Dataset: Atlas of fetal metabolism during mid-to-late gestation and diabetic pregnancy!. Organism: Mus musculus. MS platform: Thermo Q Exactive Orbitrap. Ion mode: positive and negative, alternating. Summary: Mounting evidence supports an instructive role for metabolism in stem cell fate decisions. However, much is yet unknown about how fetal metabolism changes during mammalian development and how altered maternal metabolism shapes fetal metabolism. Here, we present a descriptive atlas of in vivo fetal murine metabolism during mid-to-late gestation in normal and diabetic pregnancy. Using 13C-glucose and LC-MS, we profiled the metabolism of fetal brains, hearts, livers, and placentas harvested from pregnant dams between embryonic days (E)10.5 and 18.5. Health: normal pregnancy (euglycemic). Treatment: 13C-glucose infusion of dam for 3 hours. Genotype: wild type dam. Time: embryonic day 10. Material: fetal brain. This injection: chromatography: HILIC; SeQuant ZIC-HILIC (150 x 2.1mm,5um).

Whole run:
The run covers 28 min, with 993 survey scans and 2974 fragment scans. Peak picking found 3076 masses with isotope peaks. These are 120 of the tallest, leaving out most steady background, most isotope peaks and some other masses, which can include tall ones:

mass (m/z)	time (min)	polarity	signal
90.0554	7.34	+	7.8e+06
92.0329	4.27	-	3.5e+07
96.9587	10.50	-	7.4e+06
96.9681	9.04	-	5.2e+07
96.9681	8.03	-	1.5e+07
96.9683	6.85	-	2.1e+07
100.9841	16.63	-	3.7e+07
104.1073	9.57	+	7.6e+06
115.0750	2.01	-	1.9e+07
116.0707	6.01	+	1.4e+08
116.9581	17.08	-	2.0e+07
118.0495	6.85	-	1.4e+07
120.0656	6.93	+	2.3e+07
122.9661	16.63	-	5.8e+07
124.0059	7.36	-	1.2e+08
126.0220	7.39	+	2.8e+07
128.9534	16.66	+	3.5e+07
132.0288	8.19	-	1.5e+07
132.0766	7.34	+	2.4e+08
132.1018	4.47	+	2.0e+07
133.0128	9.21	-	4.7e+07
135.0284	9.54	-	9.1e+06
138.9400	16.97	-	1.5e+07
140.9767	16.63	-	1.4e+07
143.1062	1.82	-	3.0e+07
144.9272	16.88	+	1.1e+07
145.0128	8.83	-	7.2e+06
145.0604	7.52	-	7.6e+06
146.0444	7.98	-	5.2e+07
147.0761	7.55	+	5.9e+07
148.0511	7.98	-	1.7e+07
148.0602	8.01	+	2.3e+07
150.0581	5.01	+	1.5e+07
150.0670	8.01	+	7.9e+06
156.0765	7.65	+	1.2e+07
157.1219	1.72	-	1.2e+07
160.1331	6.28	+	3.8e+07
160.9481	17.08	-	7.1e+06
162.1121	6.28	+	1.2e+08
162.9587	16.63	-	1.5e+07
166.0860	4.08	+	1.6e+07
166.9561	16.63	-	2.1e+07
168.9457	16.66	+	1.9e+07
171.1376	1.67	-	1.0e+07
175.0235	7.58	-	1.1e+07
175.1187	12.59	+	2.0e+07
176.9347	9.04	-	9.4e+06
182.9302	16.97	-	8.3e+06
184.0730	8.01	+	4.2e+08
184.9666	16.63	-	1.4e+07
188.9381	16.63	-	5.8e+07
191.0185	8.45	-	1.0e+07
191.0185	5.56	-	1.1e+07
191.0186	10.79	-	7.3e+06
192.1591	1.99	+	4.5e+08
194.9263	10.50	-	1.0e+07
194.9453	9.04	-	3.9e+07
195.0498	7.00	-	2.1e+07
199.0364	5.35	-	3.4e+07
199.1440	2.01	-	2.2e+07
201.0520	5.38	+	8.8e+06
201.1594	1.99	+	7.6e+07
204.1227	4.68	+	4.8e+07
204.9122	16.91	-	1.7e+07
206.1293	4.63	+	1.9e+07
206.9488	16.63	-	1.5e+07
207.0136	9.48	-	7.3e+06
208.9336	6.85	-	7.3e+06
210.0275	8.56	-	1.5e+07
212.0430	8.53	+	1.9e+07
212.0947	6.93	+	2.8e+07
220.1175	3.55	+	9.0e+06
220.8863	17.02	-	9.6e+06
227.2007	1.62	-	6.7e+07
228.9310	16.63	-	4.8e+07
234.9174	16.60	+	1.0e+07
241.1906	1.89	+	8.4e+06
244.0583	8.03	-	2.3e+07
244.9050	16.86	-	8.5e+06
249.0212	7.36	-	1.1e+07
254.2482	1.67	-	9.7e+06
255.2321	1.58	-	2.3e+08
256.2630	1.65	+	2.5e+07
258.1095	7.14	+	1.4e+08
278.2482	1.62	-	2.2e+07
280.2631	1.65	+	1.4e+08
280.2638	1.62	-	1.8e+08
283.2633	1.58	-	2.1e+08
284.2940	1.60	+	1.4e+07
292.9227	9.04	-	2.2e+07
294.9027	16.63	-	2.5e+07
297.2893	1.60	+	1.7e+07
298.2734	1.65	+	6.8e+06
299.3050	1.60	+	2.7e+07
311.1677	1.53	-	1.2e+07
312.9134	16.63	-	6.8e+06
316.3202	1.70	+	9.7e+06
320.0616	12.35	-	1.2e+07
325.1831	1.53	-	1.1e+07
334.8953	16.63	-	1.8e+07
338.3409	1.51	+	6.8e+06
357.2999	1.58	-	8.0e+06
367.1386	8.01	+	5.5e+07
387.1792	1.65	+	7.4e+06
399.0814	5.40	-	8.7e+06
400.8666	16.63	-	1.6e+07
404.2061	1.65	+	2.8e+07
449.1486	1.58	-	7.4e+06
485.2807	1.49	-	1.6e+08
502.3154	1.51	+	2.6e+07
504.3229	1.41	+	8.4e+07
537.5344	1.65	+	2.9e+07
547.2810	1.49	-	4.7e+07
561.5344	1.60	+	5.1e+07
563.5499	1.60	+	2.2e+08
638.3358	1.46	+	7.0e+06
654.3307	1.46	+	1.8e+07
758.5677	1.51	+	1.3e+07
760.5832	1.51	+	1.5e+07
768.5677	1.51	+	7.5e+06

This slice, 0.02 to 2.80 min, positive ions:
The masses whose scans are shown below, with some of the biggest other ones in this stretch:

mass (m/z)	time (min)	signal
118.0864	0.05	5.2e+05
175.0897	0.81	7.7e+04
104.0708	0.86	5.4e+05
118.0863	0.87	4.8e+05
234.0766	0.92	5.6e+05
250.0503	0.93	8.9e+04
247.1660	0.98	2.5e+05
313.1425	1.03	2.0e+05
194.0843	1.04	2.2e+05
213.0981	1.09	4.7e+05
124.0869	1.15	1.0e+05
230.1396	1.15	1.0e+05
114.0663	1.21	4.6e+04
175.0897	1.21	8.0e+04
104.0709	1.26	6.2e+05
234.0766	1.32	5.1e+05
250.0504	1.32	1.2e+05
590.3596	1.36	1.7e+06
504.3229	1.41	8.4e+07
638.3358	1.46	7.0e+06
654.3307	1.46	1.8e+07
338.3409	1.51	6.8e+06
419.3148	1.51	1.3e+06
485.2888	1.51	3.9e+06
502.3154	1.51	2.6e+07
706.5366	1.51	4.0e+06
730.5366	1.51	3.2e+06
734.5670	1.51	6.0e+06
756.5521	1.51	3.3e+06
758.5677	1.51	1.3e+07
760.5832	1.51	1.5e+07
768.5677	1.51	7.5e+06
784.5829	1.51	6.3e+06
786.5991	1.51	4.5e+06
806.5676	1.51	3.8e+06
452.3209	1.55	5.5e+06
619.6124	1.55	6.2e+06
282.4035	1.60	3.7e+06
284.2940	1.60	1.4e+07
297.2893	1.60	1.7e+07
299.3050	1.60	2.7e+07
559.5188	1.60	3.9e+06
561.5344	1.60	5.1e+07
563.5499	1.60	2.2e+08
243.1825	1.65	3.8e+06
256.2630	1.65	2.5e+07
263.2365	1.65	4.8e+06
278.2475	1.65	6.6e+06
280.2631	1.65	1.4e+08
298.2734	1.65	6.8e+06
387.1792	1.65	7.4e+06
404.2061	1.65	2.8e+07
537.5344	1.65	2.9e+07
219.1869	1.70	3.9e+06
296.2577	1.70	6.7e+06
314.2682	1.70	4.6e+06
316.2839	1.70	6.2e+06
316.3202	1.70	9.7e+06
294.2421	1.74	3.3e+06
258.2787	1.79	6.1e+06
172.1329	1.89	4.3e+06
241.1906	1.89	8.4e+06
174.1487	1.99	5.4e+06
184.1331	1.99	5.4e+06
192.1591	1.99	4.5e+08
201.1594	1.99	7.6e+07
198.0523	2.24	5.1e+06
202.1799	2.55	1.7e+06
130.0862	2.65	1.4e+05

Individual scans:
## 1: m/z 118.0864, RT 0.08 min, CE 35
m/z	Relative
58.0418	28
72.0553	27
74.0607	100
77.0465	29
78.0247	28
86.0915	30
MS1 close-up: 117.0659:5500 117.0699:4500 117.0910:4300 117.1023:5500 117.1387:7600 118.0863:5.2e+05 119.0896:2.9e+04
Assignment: Tentative composition C5H12NO2+.
Peak formulas, by exact mass: 74.0607 C3H8NO+ (loss of C2H4O)

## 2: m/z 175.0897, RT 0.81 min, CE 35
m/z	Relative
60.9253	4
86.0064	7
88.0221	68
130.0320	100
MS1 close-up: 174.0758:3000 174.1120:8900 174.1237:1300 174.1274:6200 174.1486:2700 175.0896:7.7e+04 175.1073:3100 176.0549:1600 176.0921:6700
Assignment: Tentatively N,N-dimethylmorpholine-4-carbothioamide, CN(C)C(=S)N1CCOCC1 (C7H14N2OS, [M+H]+).
Peak formulas, by exact mass: 86.0064 C3H4NS+ (loss of C4H11NO) | 88.0221 C3H6NS+ (loss of C4H9NO) | 130.0320 C5H8NOS+ (loss of C2H7N)
Structure candidates for C7H14N2OS [M+H]+, most likely first: N,N-dimethylmorpholine-4-carbothioamide, CN(C)C(=S)N1CCOCC1 (59%) | none of these (41%)

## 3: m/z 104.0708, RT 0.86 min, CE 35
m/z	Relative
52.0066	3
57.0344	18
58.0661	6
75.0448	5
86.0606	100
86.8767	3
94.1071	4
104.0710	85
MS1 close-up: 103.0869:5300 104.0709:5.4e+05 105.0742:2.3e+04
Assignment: Tentatively 3-aminoisobutanoic acid, CC(CN)C(=O)O or a related isomer (C4H9NO2, [M+H]+).
Peak formulas, by exact mass: 57.0344 C3H5O+ (loss of CH5NO) | 58.0661 C3H8N+ (loss of CH2O2) | 75.0448 C3H7O2+ (loss of CH3N) | 86.0606 C4H8NO+ (loss of H2O) | 104.0710 C4H10NO2+ precursor
Structure candidates for C4H9NO2 [M+H]+, most likely first: 3-aminoisobutanoic acid, CC(CN)C(=O)O (40%) | none of these (60%)

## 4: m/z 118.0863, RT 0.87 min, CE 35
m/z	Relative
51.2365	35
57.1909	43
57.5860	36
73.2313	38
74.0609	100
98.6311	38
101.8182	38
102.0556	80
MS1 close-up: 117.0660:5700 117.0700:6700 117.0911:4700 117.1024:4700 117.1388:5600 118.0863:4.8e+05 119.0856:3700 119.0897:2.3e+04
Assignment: Composition C5H12NO2+; not identified further. Much of the strong signal is not assigned to this ion.

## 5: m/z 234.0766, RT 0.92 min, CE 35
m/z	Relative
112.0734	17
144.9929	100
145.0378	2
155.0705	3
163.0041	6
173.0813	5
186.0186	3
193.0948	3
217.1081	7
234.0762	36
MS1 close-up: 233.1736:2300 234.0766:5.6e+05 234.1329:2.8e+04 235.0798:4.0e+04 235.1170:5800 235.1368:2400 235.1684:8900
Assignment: Tentatively C[N+](C)(CCO)CCCS(=O)(=O)[O-] (C7H17NO4S, [M+Na]+). Likely class: Organic sulfonic acids and derivatives.
Peak formulas, by exact mass: 112.0734 C4H11NNaO+ | 144.9929 C3H6NaO3S+ (loss of C4H11NO) | 163.0041 C3H8NaO4S+ (loss of C4H9N) | 234.0762 C7H17NNaO4S+ precursor
Structure candidates for C7H17NO4S [M+Na]+, most likely first: C[N+](C)(CCO)CCCS(=O)(=O)[O-] (58%) | none of these (42%)

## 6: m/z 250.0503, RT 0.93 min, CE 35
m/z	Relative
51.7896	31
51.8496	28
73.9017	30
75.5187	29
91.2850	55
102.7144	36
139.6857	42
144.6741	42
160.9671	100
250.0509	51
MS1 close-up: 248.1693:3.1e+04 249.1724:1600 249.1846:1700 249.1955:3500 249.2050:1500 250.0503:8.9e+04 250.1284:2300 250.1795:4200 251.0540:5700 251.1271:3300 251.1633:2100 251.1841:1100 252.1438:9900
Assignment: Composition C7H17KNO4S+; not identified further. Another ion of the same compound would help confirm this. Much of the strong signal is not assigned to this ion.

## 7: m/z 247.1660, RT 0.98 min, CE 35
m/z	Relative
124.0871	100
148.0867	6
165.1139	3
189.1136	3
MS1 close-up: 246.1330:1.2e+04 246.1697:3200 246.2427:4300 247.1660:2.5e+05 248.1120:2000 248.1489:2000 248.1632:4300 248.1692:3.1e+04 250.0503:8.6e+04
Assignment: Tentative composition C12H19N6+.
Peak formulas, by exact mass: 124.0871 C6H10N3+ | 148.0867 C8H10N3+ (loss of C4H9N3)

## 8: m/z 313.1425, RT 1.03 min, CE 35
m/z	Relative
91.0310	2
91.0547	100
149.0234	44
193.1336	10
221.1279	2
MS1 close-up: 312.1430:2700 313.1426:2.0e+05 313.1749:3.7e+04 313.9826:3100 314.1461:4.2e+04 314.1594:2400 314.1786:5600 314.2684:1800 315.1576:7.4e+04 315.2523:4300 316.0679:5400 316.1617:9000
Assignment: [M+H]+ of C19H20O4; probably Benzyl butyl phthalate, CCCCOC(=O)c1ccccc1C(=O)OCc1ccccc1 or a near isomer. Likely class: Benzene and substituted derivatives.
Peak formulas, by exact mass: 91.0547 C7H7+ | 149.0234 C8H5O3+

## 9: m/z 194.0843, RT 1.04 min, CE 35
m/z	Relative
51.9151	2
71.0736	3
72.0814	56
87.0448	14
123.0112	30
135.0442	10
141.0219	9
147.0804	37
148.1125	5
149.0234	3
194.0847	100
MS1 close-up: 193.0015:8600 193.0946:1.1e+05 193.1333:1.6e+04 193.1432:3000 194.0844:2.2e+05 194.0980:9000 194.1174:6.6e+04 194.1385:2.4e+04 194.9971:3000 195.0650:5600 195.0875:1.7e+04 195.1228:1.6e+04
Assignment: Likely formula C7H17NO4S ([M+H-H2O]+, ion C7H16NO3S+). This scan alone may not settle the call.
Peak formulas, by exact mass: 72.0814 C4H10N+ | 87.0448 C4H7O2+ | 123.0112 C3H7O3S+ (loss of C4H9N) | 194.0847 C7H16NO3S+ precursor
Structure candidates for C7H17NO4S [M+H-H2O]+, most likely first: 3-[2-hydroxypropyl(methyl)amino]propane-1-sulfonic acid, CC(O)CN(C)CCCS(=O)(=O)O (32%) | none of these (68%)

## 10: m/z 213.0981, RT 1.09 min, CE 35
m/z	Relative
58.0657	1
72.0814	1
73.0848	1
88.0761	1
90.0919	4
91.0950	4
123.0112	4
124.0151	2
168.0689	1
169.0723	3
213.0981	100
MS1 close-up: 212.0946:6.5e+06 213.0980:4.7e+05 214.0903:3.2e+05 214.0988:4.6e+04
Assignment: Composition C7H18NO4S+; not identified further. Likely class: Organic sulfonic acids and derivatives. The selected precursor is its M+1 isotope peak.

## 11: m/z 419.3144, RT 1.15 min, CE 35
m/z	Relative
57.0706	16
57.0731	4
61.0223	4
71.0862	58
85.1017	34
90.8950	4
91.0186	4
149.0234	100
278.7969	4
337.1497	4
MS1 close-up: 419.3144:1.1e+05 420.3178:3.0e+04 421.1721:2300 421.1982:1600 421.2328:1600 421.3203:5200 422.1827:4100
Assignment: Likely formula C26H42O4 ([M+H]+, ion C26H43O4+). Likely class: Benzene and substituted derivatives.
Peak formulas, by exact mass: 57.0706 C4H9+ | 71.0862 C5H11+ | 85.1017 C6H13+ | 149.0234 C8H5O3+

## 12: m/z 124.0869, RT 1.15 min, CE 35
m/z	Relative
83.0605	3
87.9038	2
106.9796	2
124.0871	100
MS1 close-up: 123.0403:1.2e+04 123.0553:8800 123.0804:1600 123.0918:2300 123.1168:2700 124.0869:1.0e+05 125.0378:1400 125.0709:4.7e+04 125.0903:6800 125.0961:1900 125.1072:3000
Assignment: Tentative composition C6H10N3+.

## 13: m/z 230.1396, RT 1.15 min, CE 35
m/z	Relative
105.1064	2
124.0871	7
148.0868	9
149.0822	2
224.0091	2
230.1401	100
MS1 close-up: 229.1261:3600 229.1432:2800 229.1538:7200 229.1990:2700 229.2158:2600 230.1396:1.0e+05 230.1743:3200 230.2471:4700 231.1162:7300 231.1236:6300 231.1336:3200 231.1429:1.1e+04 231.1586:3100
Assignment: Composition C12H16N5+; not identified further. Likely class: Diazines. This scan alone may not settle the call.
Peak formulas, by exact mass: 124.0871 C6H10N3+ | 148.0868 C8H10N3+ (loss of C4H6N2) | 149.0822 C7H9N4+ (loss of C5H7N) | 230.1401 C12H16N5+ precursor

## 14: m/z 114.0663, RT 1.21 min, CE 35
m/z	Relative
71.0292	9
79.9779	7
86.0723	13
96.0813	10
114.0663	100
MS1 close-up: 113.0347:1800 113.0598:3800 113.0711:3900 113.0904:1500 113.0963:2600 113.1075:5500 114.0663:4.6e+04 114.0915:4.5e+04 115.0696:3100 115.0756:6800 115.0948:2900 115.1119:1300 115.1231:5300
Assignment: Tentative composition C4H8N3O+. The spectrum may be mixed.

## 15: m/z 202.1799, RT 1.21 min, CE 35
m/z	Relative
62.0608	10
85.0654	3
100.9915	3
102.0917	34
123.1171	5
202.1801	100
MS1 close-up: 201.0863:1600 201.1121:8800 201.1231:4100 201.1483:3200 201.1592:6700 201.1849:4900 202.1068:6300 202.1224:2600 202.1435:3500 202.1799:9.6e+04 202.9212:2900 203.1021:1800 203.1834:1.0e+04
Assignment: Likely 4-Hydroxy-1-(2-hydroxyethyl)-2,2,6,6-tetramethylpiperidine, CC1(C)CC(O)CC(C)(C)N1CCO (C11H23NO2, [M+H]+). Likely class: Piperidines.
Peak formulas, by exact mass: 62.0608 C2H8NO+ | 85.0654 C5H9O+ | 102.0917 C5H12NO+ | 123.1171 C9H15+ | 202.1801 C11H24NO2+ precursor
Structure candidates for C11H23NO2 [M+H]+, most likely first: 4-Hydroxy-1-(2-hydroxyethyl)-2,2,6,6-tetramethylpiperidine, CC1(C)CC(O)CC(C)(C)N1CCO (78%) | 1-(2-hydroxyethyl)-2,2,5,6-tetramethylpiperidin-4-ol, CC1C(O)CC(C)(C)N(CCO)C1C (4%) | 1-(2-hydroxyethyl)-2,2,5,5-tetramethylpiperidin-4-ol, CC1(C)CN(CCO)C(C)(C)CC1O (4%) | none of these (14%)

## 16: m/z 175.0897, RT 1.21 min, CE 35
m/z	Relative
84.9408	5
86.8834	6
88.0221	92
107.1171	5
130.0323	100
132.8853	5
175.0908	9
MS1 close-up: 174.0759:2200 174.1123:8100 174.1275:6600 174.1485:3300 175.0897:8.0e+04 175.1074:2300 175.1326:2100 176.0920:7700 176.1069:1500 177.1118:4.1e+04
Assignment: Likely formula C7H14N2OS ([M+H]+, ion C7H15N2OS+).
Peak formulas, by exact mass: 88.0221 C3H6NS+ (loss of C4H9NO) | 130.0323 C5H8NOS+ (loss of C2H7N) | 175.0908 C7H15N2OS+ precursor
Structure candidates for C7H14N2OS [M+H]+, most likely first: N,N-dimethylmorpholine-4-carbothioamide, CN(C)C(=S)N1CCOCC1 (12%) | none of these (88%)

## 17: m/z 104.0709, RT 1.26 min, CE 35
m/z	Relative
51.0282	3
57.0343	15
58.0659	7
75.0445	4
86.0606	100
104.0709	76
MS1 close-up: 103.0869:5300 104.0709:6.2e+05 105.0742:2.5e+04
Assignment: Tentatively 3-aminoisobutanoic acid, CC(CN)C(=O)O or a related isomer (C4H9NO2, [M+H]+).
Peak formulas, by exact mass: 57.0343 C3H5O+ (loss of CH5NO) | 58.0659 C3H8N+ (loss of CH2O2) | 75.0445 C3H7O2+ (loss of CH3N) | 86.0606 C4H8NO+ (loss of H2O) | 104.0709 C4H10NO2+ precursor
Structure candidates for C4H9NO2 [M+H]+, most likely first: 3-aminoisobutanoic acid, CC(CN)C(=O)O (40%) | none of these (60%)

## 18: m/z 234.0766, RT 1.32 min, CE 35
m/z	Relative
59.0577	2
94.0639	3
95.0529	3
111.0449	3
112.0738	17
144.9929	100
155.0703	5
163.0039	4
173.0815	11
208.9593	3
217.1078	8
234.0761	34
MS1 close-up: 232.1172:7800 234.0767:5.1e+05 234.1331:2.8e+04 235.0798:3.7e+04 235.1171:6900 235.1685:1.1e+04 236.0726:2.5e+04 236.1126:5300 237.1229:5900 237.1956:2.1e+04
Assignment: Tentatively C[N+](C)(CCO)CCCS(=O)(=O)[O-] (C7H17NO4S, [M+Na]+). Likely class: Organic sulfonic acids and derivatives.
Peak formulas, by exact mass: 112.0738 C4H11NNaO+ | 144.9929 C3H6NaO3S+ (loss of C4H11NO) | 163.0039 C3H8NaO4S+ (loss of C4H9N) | 234.0761 C7H17NNaO4S+ precursor
Structure candidates for C7H17NO4S [M+Na]+, most likely first: C[N+](C)(CCO)CCCS(=O)(=O)[O-] (59%) | none of these (41%)

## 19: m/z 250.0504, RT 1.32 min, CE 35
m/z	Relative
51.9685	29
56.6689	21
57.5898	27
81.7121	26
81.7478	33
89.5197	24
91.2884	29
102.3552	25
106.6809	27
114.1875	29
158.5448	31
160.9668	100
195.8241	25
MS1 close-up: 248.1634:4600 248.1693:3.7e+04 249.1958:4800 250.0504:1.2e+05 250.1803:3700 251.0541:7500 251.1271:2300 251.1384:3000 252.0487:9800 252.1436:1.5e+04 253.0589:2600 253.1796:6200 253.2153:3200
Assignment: Composition C7H17KNO4S+; not identified further. Another ion of the same compound would help confirm this. Much of the strong signal is not assigned to this ion.

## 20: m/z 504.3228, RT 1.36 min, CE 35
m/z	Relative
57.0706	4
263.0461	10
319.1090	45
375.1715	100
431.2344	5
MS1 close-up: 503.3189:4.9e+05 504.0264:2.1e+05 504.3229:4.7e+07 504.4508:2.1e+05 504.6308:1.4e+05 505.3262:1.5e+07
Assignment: Tentatively CC(C)(C)c1cc2c(c(C(C)(C)C)c1)OP(=O)(O)Oc1c(cc(C(C)(C)C)cc1C(C)(C)C)C2 (C29H43O4P, [M+NH4]+).
Peak formulas, by exact mass: 57.0706 C4H9+ | 263.0461 C13H12O4P+ | 319.1090 C17H20O4P+ | 375.1715 C21H28O4P+ | 431.2344 C25H36O4P+ (loss of C4H11N)
Structure candidates for C29H43O4P [M+NH4]+, most likely first: CC(C)(C)c1cc2c(c(C(C)(C)C)c1)OP(=O)(O)Oc1c(cc(C(C)(C)C)cc1C(C)(C)C)C2 (62%) | none of these (38%)

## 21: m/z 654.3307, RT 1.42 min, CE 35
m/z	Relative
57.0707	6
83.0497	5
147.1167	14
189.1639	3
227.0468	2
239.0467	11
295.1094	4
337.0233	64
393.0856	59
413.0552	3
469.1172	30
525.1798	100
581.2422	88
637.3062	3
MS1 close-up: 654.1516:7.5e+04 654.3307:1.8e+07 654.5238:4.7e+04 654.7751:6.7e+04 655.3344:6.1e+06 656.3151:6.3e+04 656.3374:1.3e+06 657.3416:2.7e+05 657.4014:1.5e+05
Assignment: Likely CC(C)(C)c1ccc(OP2(=O)OCC3(CO2)COP(=O)(Oc2ccc(C(C)(C)C)cc2C(C)(C)C)OC3)c(C(C)(C)C)c1 (C33H50O8P2, [M+NH4]+). Likely class: Organic phosphoric acids and derivatives.
Peak formulas, by exact mass: 57.0707 C4H9+ from *C(C)(C)C | 83.0497 C5H7O+ | 147.1167 C11H15+ | 239.0467 C11H12O4P+ | 295.1094 C15H20O4P+ | 337.0233 C11H15O8P2+ | 393.0856 C15H23O8P2+ | 469.1172 C21H27O8P2+ | 525.1798 C25H35O8P2+ | 581.2422 C29H43O8P2+ (loss of C4H11N)
Structure candidates for C33H50O8P2 [M+NH4]+, most likely first: CC(C)(C)c1ccc(OP2(=O)OCC3(CO2)COP(=O)(Oc2ccc(C(C)(C)C)cc2C(C)(C)C)OC3)c(C(C)(C)C)c1 (72%) | none of these (28%)

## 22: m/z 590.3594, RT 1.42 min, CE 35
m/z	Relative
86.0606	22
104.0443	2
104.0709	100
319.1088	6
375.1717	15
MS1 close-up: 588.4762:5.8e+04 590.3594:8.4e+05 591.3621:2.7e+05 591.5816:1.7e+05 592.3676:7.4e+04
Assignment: By mass alone: 104.0709 C4H10NO2+, 86.0606 C4H8NO+. No formula scored well. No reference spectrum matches.

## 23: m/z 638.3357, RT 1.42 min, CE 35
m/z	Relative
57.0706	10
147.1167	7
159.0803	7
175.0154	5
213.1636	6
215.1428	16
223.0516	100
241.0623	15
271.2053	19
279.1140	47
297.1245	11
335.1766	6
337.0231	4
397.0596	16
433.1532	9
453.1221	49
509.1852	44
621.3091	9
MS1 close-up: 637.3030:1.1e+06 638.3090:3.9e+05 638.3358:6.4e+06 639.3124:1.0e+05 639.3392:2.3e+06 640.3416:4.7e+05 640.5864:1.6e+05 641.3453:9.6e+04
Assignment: Tentatively CC(C)(C)c1ccc(OP2OCC3(CO2)COP(=O)(Oc2ccc(C(C)(C)C)cc2C(C)(C)C)OC3)c(C(C)(C)C)c1 (C33H50O7P2, [M+NH4]+).
Peak formulas, by exact mass: 57.0706 C4H9+ | 147.1167 C11H15+ | 159.0803 C11H11O+ | 175.0154 C6H8O4P+ | 213.1636 C16H21+ | 215.1428 C15H19O+ | 223.0516 C11H12O3P+ | 241.0623 C11H14O4P+ | 271.2053 C19H27O+ | 297.1245 C15H22O4P+ | 397.0596 C17H19O7P2+ | 433.1532 C19H31O7P2+ | 453.1221 C21H27O7P2+ | 509.1852 C25H35O7P2+ | 621.3091 C33H51O7P2+ (loss of NH3)
Structure candidates for C33H50O7P2 [M+NH4]+, most likely first: CC(C)(C)c1ccc(OP2OCC3(CO2)COP(=O)(Oc2ccc(C(C)(C)C)cc2C(C)(C)C)OC3)c(C(C)(C)C)c1 (53%) | none of these (47%)

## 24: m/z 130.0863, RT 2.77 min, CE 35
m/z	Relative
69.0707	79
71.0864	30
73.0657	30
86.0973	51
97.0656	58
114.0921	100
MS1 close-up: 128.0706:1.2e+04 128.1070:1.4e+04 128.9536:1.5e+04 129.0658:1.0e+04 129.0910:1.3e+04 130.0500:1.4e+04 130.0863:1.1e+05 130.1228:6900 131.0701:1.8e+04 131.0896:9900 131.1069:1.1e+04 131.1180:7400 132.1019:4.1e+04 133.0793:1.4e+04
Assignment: Tentative composition C6H12NO2+.
Peak formulas, by exact mass: 69.0707 C5H9+ (loss of CH3NO2) | 71.0864 C5H11+ (loss of CHNO2) | 73.0657 C4H9O+ (loss of C2H3NO) | 86.0973 C5H12N+ (loss of CO2)

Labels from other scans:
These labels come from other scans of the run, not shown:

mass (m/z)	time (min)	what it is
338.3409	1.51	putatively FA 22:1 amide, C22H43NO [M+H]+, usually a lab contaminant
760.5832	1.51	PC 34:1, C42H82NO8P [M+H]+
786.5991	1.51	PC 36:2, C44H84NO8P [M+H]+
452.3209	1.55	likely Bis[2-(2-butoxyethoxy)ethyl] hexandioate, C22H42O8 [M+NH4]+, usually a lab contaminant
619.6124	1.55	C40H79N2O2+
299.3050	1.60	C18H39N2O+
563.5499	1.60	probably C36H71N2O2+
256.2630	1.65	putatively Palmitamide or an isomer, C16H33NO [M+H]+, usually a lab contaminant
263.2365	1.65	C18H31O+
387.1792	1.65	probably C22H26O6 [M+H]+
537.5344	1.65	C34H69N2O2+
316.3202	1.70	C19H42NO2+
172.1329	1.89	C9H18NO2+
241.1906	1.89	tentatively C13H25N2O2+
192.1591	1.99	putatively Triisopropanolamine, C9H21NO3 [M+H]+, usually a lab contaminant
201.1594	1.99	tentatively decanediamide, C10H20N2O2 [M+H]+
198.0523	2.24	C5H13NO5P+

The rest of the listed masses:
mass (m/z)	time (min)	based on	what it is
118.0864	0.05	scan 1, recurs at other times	tentatively C5H12NO2+ (perhaps background, or a peak's tail)
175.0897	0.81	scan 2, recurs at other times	tentatively N,N-dimethylmorpholine-4-carbothioamide, C7H14N2OS [M+H]+ (perhaps background, or a peak's tail)
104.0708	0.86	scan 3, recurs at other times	tentatively 3-aminoisobutanoic acid or an isomer, C4H9NO2 [M+H]+ (perhaps background, or a peak's tail)
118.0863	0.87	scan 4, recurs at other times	probably C5H12NO2+ (the spectrum may be mixed) (perhaps background, or a peak's tail)
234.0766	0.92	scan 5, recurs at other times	tentatively C[N+](C)(CCO)CCCS(=O)(=O)[O-], C7H17NO4S [M+Na]+, usually a lab contaminant (perhaps background, or a peak's tail)
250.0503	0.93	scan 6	probably C7H17KNO4S+ (the spectrum may be mixed)
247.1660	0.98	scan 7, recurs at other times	tentatively C12H19N6+ (perhaps background, or a peak's tail)
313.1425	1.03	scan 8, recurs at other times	likely Benzyl butyl phthalate or an isomer, C19H20O4 [M+H]+, usually a lab contaminant (perhaps background, or a peak's tail)
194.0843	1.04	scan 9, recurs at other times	probably C7H17NO4S [M+H-H2O]+ (perhaps background, or a peak's tail)
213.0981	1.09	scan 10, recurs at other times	perhaps an isotope peak of C7H18NO4S+ (perhaps background, or a peak's tail)
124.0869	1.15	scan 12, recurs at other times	tentatively C6H10N3+ (perhaps background, or a peak's tail)
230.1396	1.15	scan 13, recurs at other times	probably C12H16N5+ (perhaps background, or a peak's tail)
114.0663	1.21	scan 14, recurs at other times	tentatively C4H8N3O+ (the spectrum may be mixed) (perhaps background, or a peak's tail)
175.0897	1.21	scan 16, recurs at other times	probably C7H14N2OS [M+H]+ (perhaps background, or a peak's tail)
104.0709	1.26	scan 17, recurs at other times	tentatively 3-aminoisobutanoic acid or an isomer, C4H9NO2 [M+H]+ (perhaps background, or a peak's tail)
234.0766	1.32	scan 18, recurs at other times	tentatively C[N+](C)(CCO)CCCS(=O)(=O)[O-], C7H17NO4S [M+Na]+, usually a lab contaminant (perhaps background, or a peak's tail)
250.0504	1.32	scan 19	probably C7H17KNO4S+ (the spectrum may be mixed)
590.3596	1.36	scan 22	unknown
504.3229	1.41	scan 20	tentatively CC(C)(C)c1cc2c(c(C(C)(C)C)c1)OP(=O)(O)Oc1c(cc(C(C)(C)C)cc1C(C)(C)C)C2, C29H43O4P [M+NH4]+, usually a lab contaminant
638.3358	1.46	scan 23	tentatively CC(C)(C)c1ccc(OP2OCC3(CO2)COP(=O)(Oc2ccc(C(C)(C)C)cc2C(C)(C)C)OC3)c(C(C)(C)C)c1, C33H50O7P2 [M+NH4]+, usually a lab contaminant
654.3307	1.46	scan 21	likely CC(C)(C)c1ccc(OP2(=O)OCC3(CO2)COP(=O)(Oc2ccc(C(C)(C)C)cc2C(C)(C)C)OC3)c(C(C)(C)C)c1, C33H50O8P2 [M+NH4]+, usually a lab contaminant
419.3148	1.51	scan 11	probably C26H42O4 [M+H]+
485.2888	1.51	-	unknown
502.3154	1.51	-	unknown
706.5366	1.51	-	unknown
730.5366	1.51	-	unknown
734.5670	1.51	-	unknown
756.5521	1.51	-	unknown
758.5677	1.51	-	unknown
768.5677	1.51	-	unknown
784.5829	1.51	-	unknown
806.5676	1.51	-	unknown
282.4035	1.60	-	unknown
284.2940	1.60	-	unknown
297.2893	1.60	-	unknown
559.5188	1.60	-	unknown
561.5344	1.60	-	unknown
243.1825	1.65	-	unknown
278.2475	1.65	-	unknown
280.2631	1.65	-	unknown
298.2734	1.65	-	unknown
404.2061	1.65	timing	probably [M+NH4]+ of the molecule that gives 387.1792 (C22H26O6)
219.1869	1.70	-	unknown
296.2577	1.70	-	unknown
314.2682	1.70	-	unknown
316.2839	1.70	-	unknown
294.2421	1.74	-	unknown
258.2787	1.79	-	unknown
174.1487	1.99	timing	probably [M+H-H2O]+ of the molecule that gives 192.1591 (putatively Triisopropanolamine), usually a lab contaminant
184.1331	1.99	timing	probably [M+H-NH3]+ of the molecule that gives 201.1594 (tentatively decanediamide)
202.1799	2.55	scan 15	likely 4-Hydroxy-1-(2-hydroxyethyl)-2,2,6,6-tetramethylpiperidine, C11H23NO2 [M+H]+, usually a lab contaminant
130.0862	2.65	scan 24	tentatively C6H12NO2+

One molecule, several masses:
- At 1.65 min, 2 masses probably come from one molecule, C22H26O6: 387.1792 [M+H]+ and 404.2061 [M+NH4]+.
- At 1.99 min, 2 masses probably come from one molecule, putatively Triisopropanolamine (C9H21NO3), usually a lab contaminant: 192.1591 [M+H]+ and 174.1487 [M+H-H2O]+.
- At 1.99 min, 2 masses probably come from one molecule, tentatively decanediamide (C10H20N2O2): 201.1594 [M+H]+ and 184.1331 [M+H-NH3]+.